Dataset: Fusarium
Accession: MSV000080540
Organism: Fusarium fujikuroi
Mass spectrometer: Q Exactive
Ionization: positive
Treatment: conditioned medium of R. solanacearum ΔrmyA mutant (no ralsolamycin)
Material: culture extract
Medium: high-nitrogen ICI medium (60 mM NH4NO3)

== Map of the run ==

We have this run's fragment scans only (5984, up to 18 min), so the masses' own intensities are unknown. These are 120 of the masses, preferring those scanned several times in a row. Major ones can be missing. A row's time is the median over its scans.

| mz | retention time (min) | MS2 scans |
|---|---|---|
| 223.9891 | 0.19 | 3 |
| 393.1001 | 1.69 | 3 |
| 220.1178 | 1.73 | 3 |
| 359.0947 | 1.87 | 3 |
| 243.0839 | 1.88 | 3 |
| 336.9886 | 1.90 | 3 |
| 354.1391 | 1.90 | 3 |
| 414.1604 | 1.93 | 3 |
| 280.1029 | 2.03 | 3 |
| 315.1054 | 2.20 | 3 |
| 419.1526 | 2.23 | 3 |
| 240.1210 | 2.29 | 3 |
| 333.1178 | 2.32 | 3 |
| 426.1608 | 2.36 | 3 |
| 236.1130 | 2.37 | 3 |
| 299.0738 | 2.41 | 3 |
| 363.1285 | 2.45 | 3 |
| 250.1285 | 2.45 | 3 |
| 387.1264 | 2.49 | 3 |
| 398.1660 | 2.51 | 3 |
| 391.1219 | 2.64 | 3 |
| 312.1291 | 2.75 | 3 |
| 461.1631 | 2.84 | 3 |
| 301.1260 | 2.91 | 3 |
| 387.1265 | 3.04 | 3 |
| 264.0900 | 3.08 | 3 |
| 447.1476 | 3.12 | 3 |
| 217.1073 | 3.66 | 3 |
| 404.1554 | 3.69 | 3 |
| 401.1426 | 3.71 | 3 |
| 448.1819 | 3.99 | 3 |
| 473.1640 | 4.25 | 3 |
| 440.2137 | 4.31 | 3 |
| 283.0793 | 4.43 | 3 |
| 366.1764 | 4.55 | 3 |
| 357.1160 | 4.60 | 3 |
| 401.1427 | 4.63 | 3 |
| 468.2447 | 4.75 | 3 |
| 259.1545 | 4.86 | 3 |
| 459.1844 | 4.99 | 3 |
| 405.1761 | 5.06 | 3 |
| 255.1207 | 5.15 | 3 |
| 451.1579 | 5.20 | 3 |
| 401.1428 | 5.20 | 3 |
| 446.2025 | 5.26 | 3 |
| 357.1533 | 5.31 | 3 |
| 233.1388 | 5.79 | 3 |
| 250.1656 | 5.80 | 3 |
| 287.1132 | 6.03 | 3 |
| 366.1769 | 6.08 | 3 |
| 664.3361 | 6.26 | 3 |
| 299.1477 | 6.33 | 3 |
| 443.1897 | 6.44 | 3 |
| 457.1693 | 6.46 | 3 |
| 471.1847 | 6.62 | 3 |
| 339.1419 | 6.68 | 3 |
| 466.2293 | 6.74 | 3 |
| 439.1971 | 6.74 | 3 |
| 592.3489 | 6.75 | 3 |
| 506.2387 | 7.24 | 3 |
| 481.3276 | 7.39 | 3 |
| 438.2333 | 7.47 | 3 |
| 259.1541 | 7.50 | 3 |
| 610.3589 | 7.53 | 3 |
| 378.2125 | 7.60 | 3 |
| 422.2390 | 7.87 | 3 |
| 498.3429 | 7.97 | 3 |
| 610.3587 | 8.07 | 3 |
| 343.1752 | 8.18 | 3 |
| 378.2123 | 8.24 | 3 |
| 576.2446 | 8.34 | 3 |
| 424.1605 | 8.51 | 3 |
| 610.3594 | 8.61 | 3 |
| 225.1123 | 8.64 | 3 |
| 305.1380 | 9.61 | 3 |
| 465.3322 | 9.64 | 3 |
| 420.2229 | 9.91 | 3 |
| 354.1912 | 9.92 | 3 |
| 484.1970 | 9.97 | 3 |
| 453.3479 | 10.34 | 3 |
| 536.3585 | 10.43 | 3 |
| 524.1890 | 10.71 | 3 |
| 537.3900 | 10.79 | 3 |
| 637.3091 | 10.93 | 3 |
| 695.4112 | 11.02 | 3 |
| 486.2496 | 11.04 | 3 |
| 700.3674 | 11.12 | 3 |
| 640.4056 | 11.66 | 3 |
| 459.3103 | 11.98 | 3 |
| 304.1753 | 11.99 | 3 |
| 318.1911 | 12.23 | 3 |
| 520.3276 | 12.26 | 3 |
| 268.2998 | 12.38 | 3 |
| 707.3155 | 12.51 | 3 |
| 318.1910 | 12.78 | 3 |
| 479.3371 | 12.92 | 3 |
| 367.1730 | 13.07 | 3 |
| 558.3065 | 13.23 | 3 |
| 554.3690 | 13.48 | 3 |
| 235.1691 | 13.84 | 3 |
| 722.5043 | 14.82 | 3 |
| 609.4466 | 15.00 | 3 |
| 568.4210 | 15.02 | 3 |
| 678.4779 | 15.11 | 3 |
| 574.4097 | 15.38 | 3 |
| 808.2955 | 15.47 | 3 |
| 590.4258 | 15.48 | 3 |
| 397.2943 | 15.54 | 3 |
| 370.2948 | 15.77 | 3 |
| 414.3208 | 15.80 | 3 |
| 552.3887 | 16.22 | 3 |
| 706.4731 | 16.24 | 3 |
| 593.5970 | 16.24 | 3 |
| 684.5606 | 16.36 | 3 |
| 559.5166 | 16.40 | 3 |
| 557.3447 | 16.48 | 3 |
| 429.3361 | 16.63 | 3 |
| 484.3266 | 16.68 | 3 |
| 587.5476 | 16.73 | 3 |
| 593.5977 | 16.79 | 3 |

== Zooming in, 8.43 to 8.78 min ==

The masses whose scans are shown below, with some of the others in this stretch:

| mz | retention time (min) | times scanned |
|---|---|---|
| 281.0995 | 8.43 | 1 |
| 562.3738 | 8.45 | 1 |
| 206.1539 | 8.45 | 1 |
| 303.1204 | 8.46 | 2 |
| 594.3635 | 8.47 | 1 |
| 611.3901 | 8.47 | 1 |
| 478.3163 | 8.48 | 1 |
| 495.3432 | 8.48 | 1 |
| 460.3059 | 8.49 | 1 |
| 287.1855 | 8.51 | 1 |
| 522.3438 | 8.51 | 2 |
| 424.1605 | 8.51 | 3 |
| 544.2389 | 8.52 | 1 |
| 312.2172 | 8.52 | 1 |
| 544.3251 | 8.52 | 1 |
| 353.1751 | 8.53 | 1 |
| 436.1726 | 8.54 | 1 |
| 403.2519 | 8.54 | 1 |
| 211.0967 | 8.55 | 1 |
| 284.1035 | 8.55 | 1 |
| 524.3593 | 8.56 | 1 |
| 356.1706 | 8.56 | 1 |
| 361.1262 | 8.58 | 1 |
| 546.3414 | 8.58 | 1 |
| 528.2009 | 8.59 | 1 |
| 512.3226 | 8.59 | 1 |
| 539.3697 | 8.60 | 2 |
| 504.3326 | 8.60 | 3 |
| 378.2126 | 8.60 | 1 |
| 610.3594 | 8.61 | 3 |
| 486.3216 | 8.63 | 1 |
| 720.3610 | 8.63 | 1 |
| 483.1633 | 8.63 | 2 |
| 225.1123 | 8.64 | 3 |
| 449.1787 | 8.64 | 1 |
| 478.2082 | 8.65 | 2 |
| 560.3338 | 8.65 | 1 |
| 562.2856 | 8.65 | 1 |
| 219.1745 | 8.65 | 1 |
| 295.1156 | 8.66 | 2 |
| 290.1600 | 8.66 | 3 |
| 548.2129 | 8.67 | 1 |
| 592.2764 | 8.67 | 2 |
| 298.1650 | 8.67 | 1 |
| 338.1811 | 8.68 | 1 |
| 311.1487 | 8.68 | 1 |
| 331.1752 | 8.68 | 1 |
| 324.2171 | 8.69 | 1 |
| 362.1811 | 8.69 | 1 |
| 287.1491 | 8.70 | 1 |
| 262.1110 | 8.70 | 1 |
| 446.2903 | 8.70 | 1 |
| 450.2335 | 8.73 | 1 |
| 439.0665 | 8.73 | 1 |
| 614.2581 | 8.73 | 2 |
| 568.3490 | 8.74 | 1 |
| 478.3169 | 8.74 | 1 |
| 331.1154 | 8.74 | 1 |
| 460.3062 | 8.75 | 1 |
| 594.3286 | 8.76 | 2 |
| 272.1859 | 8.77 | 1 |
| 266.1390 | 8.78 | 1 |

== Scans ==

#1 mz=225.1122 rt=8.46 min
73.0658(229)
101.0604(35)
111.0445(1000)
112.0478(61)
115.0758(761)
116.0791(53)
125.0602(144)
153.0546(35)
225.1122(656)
Likely formula C12H16O4 ([M+H]+, ion C12H17O4+).
Peak formulas, by exact mass:
  225.1122 C12H17O4+ precursor
  125.0602 C7H9O2+
  115.0758 C6H11O2+
  111.0445 C6H7O2+
  73.0658 C4H9O+

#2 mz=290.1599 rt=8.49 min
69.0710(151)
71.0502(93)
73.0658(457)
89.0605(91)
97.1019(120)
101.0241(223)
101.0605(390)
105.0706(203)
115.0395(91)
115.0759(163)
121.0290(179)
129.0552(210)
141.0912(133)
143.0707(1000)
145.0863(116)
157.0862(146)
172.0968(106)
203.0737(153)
Likely formula C13H20O6 ([M+NH4]+, ion C13H24NO6+).
Peak formulas, by exact mass:
  172.0968 C8H14NO3+
  157.0862 C8H13O3+
  145.0863 C7H13O3+
  141.0912 C8H13O2+
  129.0552 C6H9O3+
  121.0290 C7H5O2+
  115.0759 C6H11O2+
  115.0395 C5H7O3+
  105.0706 C8H9+
  101.0605 C5H9O2+
  101.0241 C4H5O3+
  97.1019 C7H13+
  89.0605 C4H9O2+
  73.0658 C4H9O+
  71.0502 C4H7O+
  69.0710 C5H9+

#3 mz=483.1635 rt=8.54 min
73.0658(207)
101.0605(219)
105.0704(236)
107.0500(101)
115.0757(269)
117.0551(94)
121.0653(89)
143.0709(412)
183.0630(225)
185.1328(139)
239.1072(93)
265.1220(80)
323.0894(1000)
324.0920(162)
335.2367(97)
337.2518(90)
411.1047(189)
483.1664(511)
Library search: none. Ranked ion formulas (unconfirmed): C21H27N2O11+ 0.09. By mass alone: 117.0551 C5H9O3+, 107.0500 C7H7O+, 105.0704 C8H9+, 101.0605 C5H9O2+, 73.0658 C4H9O+.

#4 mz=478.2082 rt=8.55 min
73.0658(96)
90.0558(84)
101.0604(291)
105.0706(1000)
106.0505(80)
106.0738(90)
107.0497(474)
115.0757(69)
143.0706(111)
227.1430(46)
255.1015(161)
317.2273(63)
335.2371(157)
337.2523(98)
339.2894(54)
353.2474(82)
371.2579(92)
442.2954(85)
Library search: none. Ranked ion formulas (unconfirmed): C25H33KN3O4+ 0.59. Top candidate: [M+K]+ of C25H33N3O4. Assuming C25H33KN3O4+: assigned ions: 335.2371 C24H31O+, 317.2273 C24H29+, 115.0757 C6H11O2+, 107.0497 C7H7O+, 106.0505 C3H8NO3+, 105.0706 C8H9+, 101.0604 C5H9O2+, 90.0558 C3H8NO2+, 73.0658 C4H9O+.

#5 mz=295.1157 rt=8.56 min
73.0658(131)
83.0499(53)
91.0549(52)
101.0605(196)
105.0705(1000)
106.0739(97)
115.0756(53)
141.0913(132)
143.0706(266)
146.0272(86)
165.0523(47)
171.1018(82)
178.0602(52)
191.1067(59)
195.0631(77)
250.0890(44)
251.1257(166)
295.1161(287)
Likely formula C13H20O6 ([M+Na]+, ion C13H20NaO6+). A better scan would help confirm this.
Peak formulas, by exact mass:
  295.1161 C13H20NaO6+ precursor
  251.1257 C12H20NaO4+
  195.0631 C8H12NaO4+
  191.1067 C12H15O2+
  171.1018 C9H15O3+
  165.0523 C7H10NaO3+
  141.0913 C8H13O2+
  115.0756 C6H11O2+
  105.0705 C8H9+
  101.0605 C5H9O2+
  91.0549 C7H7+
  83.0499 C5H7O+
  73.0658 C4H9O+

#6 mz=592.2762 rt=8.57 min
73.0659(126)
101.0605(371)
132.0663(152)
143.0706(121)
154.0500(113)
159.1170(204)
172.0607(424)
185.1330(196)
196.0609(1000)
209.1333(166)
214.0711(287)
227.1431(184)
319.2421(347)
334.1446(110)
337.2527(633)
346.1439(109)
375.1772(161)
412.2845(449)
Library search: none. Ranked ion formulas (unconfirmed): C30H42NO11+ 0.19. By mass alone: 159.1170 C12H15+, 132.0663 C5H10NO3+, 101.0605 C5H9O2+, 73.0659 C4H9O+.

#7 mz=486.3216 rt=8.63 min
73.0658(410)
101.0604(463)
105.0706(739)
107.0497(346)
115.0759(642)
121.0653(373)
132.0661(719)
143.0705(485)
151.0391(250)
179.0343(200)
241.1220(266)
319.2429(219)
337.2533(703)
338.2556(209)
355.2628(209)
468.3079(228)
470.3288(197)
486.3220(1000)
Tentative composition C29H44NO5+.
Peak formulas, by exact mass:
  486.3220 C29H44NO5+ precursor
  355.2628 C24H35O2+
  337.2533 C24H33O+
  319.2429 C24H31+
  241.1220 C16H17O2+
  179.0343 C9H7O4+
  151.0391 C8H7O3+
  132.0661 C5H10NO3+
  121.0653 C8H9O+
  115.0759 C6H11O2+
  107.0497 C7H7O+
  105.0706 C8H9+
  101.0604 C5H9O2+
  73.0658 C4H9O+

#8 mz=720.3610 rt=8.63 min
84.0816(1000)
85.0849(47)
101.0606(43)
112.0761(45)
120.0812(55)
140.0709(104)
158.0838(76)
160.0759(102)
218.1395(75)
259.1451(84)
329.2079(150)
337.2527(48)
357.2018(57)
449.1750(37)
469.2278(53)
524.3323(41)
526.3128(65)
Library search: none. Formula: undetermined. By mass alone: 120.0812 C8H10N+, 84.0816 C5H10N+.

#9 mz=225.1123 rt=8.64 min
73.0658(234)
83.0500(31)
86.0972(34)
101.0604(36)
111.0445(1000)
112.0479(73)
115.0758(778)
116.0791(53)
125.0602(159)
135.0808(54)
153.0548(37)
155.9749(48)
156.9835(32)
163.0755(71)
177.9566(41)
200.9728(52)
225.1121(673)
Likely formula C12H16O4 ([M+H]+, ion C12H17O4+).
Peak formulas, by exact mass:
  225.1121 C12H17O4+ precursor
  163.0755 C10H11O2+
  135.0808 C9H11O+
  125.0602 C7H9O2+
  115.0758 C6H11O2+
  111.0445 C6H7O2+
  73.0658 C4H9O+

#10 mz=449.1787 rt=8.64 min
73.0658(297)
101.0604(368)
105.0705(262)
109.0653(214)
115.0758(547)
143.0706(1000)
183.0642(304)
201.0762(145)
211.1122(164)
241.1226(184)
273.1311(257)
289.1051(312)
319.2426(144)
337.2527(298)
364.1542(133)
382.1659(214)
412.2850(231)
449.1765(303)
Likely formula C21H30O9 ([M+Na]+, ion C21H30NaO9+). A better scan would help confirm this.
Peak formulas, by exact mass:
  449.1765 C21H30NaO9+ precursor
  382.1659 C19H26O8+•
  364.1542 C19H24O7+•
  289.1051 C14H18NaO5+
  273.1311 C11H22NaO6+
  241.1226 C16H17O2+
  211.1122 C15H15O+
  201.0762 C9H13O5+
  183.0642 C7H12NaO4+
  115.0758 C6H11O2+
  109.0653 C7H9O+
  105.0705 C8H9+
  101.0604 C5H9O2+
  73.0658 C4H9O+

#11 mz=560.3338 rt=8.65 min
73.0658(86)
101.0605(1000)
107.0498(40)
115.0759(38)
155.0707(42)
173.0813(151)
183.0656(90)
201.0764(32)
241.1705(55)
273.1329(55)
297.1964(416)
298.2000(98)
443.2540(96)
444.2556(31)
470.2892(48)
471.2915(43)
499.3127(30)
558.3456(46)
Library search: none. Formula: undetermined. By mass alone: 101.0605 C5H9O2+, 73.0658 C4H9O+.

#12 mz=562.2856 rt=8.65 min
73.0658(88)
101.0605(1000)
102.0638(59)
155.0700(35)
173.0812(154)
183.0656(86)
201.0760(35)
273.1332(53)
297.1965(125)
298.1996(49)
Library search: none. Formula: undetermined. By mass alone: 101.0605 C5H9O2+, 73.0658 C4H9O+.

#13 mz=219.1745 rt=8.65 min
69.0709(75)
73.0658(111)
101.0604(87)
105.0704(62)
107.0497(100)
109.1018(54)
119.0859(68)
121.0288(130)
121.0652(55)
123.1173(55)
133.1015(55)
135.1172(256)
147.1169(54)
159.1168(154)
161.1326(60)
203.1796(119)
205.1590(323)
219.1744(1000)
Composition C15H23O+; not identified further.
Structure candidates for C15H24O2 [M+H-H2O]+, most likely first:
  12% 2,6-di-tert-butyl-4-methoxyphenol, COc1cc(C(C)(C)C)c(O)c(C(C)(C)C)c1
  10% 3,5-Di-tert-butyl-4-hydroxybenzyl alcohol, CC(C)(C)c1cc(CO)cc(C(C)(C)C)c1O
  78% not listed
Peak formulas, by exact mass:
  219.1744 C15H23O+ precursor
  205.1590 C14H21O+
  161.1326 C12H17+
  159.1168 C12H15+
  147.1169 C11H15+
  135.1172 C10H15+
  133.1015 C10H13+
  123.1173 C9H15+
  121.0652 C8H9O+
  119.0859 C9H11+
  109.1018 C8H13+
  107.0497 C7H7O+
  105.0704 C8H9+
  73.0658 C4H9O+
  69.0709 C5H9+

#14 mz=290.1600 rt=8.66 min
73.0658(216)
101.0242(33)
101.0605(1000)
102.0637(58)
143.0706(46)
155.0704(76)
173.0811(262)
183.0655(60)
Composition C13H24NO6+; not identified further.
Peak formulas, by exact mass:
  173.0811 C8H13O4+
  155.0704 C8H11O3+
  101.0605 C5H9O2+
  73.0658 C4H9O+

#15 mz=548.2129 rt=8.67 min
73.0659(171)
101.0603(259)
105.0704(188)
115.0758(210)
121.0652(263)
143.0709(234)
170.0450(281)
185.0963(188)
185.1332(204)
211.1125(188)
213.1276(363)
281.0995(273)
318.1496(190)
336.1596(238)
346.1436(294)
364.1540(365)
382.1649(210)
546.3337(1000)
Likely formula C27H33NO11 ([M+H]+, ion C27H34NO11+). A better scan would help confirm this.
Peak formulas, by exact mass:
  382.1649 C22H24NO5+
  364.1540 C22H22NO4+
  346.1436 C19H22O6+•
  336.1596 C21H22NO3+
  318.1496 C21H20NO2+
  213.1276 C15H17O+
  211.1125 C15H15O+
  185.1332 C14H17+
  185.0963 C13H13O+
  170.0450 C7H8NO4+
  121.0652 C8H9O+
  115.0758 C6H11O2+
  105.0704 C8H9+
  101.0603 C5H9O2+
  73.0659 C4H9O+

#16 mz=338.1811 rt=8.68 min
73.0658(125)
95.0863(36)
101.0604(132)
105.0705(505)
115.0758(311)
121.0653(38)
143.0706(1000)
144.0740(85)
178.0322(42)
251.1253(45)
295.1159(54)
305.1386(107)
Tentative composition C14H28NO8+. This ion alone may not settle the call.
Peak formulas, by exact mass:
  115.0758 C6H11O2+
  105.0705 C8H9+
  101.0604 C5H9O2+
  73.0658 C4H9O+

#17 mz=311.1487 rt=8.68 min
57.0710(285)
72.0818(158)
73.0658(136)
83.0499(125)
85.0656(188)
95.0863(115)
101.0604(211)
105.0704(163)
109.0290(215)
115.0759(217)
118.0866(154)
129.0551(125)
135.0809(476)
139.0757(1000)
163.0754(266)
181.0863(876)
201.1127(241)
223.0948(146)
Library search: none. Formula: undetermined. By mass alone: 118.0866 C5H12NO2+, 105.0704 C8H9+, 101.0604 C5H9O2+, 95.0863 C7H11+, 85.0656 C5H9O+, 83.0499 C5H7O+, 73.0658 C4H9O+, 72.0818 C4H10N+, 57.0710 C4H9+.

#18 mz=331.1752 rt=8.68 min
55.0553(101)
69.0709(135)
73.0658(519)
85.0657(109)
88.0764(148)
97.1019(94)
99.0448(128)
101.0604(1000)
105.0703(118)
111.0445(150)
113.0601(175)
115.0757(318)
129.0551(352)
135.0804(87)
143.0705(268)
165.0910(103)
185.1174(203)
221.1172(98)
Tentative composition C16H27O7+. This ion alone may not settle the call.
Peak formulas, by exact mass:
  221.1172 C13H17O3+
  185.1174 C10H17O3+
  165.0910 C10H13O2+
  135.0804 C9H11O+
  129.0551 C6H9O3+
  115.0757 C6H11O2+
  113.0601 C6H9O2+
  111.0445 C6H7O2+
  105.0703 C8H9+
  101.0604 C5H9O2+
  99.0448 C5H7O2+
  97.1019 C7H13+
  85.0657 C5H9O+
  73.0658 C4H9O+
  69.0709 C5H9+
  55.0553 C4H7+

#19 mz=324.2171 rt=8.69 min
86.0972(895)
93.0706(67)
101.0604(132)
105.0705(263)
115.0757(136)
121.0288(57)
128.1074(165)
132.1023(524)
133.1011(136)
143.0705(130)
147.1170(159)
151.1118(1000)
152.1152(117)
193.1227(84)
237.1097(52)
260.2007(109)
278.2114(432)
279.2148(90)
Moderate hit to JA-L-Ile, CCC=CCC1C(=O)CCC1CC(=O)NC(C(=O)O)C(C)CC; C18H29NO4 as [M+H]+. The formula is firmer than the structure.
Peak formulas, by exact mass:
  278.2114 C17H28NO2+
  260.2007 C17H26NO+
  193.1227 C12H17O2+
  151.1118 C10H15O+
  147.1170 C11H15+
  133.1011 C10H13+
  132.1023 C6H14NO2+
  128.1074 C7H14NO+
  105.0705 C8H9+
  93.0706 C7H9+
  86.0972 C5H12N+

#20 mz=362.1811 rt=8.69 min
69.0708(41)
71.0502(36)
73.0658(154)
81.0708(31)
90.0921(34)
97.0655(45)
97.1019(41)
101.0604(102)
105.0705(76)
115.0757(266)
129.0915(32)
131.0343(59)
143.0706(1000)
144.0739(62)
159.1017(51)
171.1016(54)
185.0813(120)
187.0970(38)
Likely formula C16H24O8 ([M+NH4]+, ion C16H28NO8+).
Peak formulas, by exact mass:
  185.0813 C9H13O4+
  171.1016 C9H15O3+
  159.1017 C8H15O3+
  131.0343 C5H7O4+
  115.0757 C6H11O2+
  105.0705 C8H9+
  101.0604 C5H9O2+
  97.1019 C7H13+
  97.0655 C6H9O+
  73.0658 C4H9O+
  69.0708 C5H9+

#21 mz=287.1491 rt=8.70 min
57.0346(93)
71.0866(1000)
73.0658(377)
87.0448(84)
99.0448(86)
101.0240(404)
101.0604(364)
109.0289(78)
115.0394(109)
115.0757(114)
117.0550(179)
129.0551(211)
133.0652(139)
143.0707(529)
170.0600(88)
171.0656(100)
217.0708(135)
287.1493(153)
Tentative composition C14H23O6+. This spectrum alone may not be enough to confirm it.
Peak formulas, by exact mass:
  287.1493 C14H23O6+ precursor
  217.0708 C9H13O6+
  171.0656 C8H11O4+
  133.0652 C9H9O+
  129.0551 C6H9O3+
  117.0550 C5H9O3+
  115.0757 C6H11O2+
  115.0394 C5H7O3+
  109.0289 C6H5O2+
  101.0604 C5H9O2+
  101.0240 C4H5O3+
  99.0448 C5H7O2+
  87.0448 C4H7O2+
  73.0658 C4H9O+
  71.0866 C5H11+
  57.0346 C3H5O+

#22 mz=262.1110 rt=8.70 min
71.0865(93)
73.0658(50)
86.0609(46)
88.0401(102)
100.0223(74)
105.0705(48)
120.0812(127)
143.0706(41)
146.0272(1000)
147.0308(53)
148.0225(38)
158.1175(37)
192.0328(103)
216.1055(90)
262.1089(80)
Likely formula C11H19NO4S ([M+H]+, ion C11H20NO4S+).
Peak formulas, by exact mass:
  262.1089 C11H20NO4S+ precursor
  216.1055 C10H18NO2S+
  192.0328 C6H10NO4S+
  146.0272 C5H8NO2S+
  120.0812 C8H10N+
  105.0705 C8H9+
  100.0223 C4H6NS+
  88.0401 C3H6NO2+
  86.0609 C4H8NO+
  73.0658 C4H9O+
  71.0865 C5H11+

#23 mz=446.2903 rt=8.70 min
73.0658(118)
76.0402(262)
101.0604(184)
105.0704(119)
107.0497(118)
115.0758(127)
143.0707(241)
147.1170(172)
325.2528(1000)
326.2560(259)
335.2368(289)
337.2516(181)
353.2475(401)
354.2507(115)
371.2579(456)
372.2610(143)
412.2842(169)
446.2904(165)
Tentative composition C26H40NO5+.
Peak formulas, by exact mass:
  446.2904 C26H40NO5+ precursor
  371.2579 C24H35O3+
  353.2475 C24H33O2+
  335.2368 C24H31O+
  325.2528 C23H33O+
  147.1170 C11H15+
  115.0758 C6H11O2+
  107.0497 C7H7O+
  105.0704 C8H9+
  101.0604 C5H9O2+
  76.0402 C2H6NO2+
  73.0658 C4H9O+

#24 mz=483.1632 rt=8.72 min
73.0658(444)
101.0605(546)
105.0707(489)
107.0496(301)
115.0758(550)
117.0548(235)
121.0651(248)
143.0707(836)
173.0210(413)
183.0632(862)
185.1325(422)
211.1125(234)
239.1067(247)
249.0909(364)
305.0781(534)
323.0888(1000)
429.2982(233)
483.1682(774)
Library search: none. Formula: undetermined. By mass alone: 117.0548 C5H9O3+, 105.0707 C8H9+, 101.0605 C5H9O2+, 73.0658 C4H9O+.

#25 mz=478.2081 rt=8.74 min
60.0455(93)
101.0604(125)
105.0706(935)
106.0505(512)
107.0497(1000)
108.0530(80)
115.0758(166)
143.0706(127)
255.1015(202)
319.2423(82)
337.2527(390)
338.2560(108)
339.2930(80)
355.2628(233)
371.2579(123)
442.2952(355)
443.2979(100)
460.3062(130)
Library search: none. Ranked ion formulas (unconfirmed): C25H33KN3O4+ 0.63. Top candidate: [M+K]+ of C25H33N3O4. Assuming C25H33KN3O4+: fragment formulas: 319.2423 C24H31+, 115.0758 C6H11O2+, 107.0497 C7H7O+, 106.0505 C3H8NO3+, 105.0706 C8H9+, 101.0604 C5H9O2+, 60.0455 C2H6NO+.

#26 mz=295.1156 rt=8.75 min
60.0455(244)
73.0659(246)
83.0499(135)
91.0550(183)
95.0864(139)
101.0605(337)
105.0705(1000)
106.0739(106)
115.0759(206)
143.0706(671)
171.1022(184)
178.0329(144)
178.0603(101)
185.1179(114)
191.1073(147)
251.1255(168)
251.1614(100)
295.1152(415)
Likely formula C13H20O6 ([M+Na]+, ion C13H20NaO6+). A better scan would help confirm this.
Peak formulas, by exact mass:
  295.1152 C13H20NaO6+ precursor
  251.1255 C12H20NaO4+
  191.1073 C12H15O2+
  185.1179 C10H17O3+
  171.1022 C9H15O3+
  115.0759 C6H11O2+
  105.0705 C8H9+
  101.0605 C5H9O2+
  95.0864 C7H11+
  91.0550 C7H7+
  83.0499 C5H7O+
  73.0659 C4H9O+

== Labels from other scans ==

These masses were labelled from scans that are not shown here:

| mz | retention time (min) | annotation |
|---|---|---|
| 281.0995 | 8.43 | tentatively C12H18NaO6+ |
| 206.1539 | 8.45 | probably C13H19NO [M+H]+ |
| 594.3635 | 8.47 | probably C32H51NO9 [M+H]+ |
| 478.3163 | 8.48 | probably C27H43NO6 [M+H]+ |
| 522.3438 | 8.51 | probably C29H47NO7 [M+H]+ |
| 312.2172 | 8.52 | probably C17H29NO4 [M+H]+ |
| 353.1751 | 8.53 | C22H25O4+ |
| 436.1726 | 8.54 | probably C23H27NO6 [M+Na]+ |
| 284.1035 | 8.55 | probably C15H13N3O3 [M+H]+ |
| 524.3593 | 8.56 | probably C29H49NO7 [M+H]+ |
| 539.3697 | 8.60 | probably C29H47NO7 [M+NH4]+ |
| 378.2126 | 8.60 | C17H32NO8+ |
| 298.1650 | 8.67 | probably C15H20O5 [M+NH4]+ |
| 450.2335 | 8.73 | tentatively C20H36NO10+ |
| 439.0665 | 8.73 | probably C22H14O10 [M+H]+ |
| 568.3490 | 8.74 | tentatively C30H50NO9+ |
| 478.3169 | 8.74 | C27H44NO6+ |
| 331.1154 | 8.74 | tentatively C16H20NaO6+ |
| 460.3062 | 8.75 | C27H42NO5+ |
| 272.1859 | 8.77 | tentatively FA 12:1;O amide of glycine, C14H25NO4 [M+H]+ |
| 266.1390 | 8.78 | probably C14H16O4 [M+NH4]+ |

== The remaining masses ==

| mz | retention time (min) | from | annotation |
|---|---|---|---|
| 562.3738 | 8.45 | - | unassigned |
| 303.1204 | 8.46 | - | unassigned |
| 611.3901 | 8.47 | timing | probably [M+NH4]+ of the molecule that gives 594.3635 (C32H51NO9) |
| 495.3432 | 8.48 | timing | probably [M+NH4]+ of the molecule that gives 478.3163 (C27H43NO6) |
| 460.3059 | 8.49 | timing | probably [M+H-H2O]+ of the molecule that gives 478.3163 (C27H43NO6) |
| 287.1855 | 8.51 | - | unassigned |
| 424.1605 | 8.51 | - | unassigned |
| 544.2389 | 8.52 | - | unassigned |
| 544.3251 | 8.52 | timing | probably [M+Na]+ of the molecule that gives 522.3438 (C29H47NO7) |
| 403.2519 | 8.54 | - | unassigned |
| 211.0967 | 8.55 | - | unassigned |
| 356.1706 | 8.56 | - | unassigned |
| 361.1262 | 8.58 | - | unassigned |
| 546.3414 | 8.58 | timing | probably [M+Na]+ of the molecule that gives 524.3593 (C29H49NO7) |
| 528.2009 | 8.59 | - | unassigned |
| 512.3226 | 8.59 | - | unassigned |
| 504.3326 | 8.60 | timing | probably [M+H-H2O]+ of the molecule that gives 539.3697 (C29H47NO7) |
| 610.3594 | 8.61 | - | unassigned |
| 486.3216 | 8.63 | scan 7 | tentatively C29H44NO5+ |
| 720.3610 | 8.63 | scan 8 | unassigned |
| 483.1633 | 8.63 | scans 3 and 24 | unassigned |
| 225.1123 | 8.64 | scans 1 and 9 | probably C12H16O4 [M+H]+ |
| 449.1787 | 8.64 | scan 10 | probably C21H30O9 [M+Na]+ |
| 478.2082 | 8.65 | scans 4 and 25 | unassigned |
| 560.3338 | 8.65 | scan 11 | unassigned |
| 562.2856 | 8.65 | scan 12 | unassigned |
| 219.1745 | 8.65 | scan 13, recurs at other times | C15H23O+ (perhaps background, or a peak's tail) |
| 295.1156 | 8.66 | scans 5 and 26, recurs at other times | probably C13H20O6 [M+Na]+ (perhaps background, or a peak's tail) |
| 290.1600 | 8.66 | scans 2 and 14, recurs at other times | probably C13H20O6 [M+NH4]+ (perhaps background, or a peak's tail) |
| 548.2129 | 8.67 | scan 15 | probably C27H33NO11 [M+H]+ |
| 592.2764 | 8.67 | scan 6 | unassigned |
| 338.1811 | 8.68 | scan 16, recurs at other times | tentatively C14H28NO8+ (perhaps background, or a peak's tail) |
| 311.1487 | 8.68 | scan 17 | unassigned |
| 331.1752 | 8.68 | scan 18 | tentatively C16H27O7+ |
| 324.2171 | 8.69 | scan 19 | tentatively JA-L-Ile or an isomer, C18H29NO4 [M+H]+ |
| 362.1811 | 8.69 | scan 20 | probably C16H24O8 [M+NH4]+ |
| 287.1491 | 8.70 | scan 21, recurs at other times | tentatively C14H23O6+ (perhaps background, or a peak's tail) |
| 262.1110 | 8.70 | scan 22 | probably C11H19NO4S [M+H]+ |
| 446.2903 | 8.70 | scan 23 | tentatively C26H40NO5+ |
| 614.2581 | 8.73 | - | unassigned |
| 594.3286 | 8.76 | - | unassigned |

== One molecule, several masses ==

- At 8.47 min, 2 masses probably come from one molecule, C32H51NO9: 594.3635 [M+H]+ and 611.3901 [M+NH4]+.
- At 8.48 min, 3 masses probably come from one molecule, C27H43NO6: 478.3163 [M+H]+, 495.3432 [M+NH4]+ and 460.3059 [M+H-H2O]+.
- At 8.51 min, 2 masses probably come from one molecule, C29H47NO7: 522.3438 [M+H]+ and 544.3251 [M+Na]+.
- At 8.56 min, 2 masses probably come from one molecule, C29H49NO7: 524.3593 [M+H]+ and 546.3414 [M+Na]+.
- At 8.60 min, 2 masses probably come from one molecule, C29H47NO7: 539.3697 [M+NH4]+ and 504.3326 [M+H-H2O]+.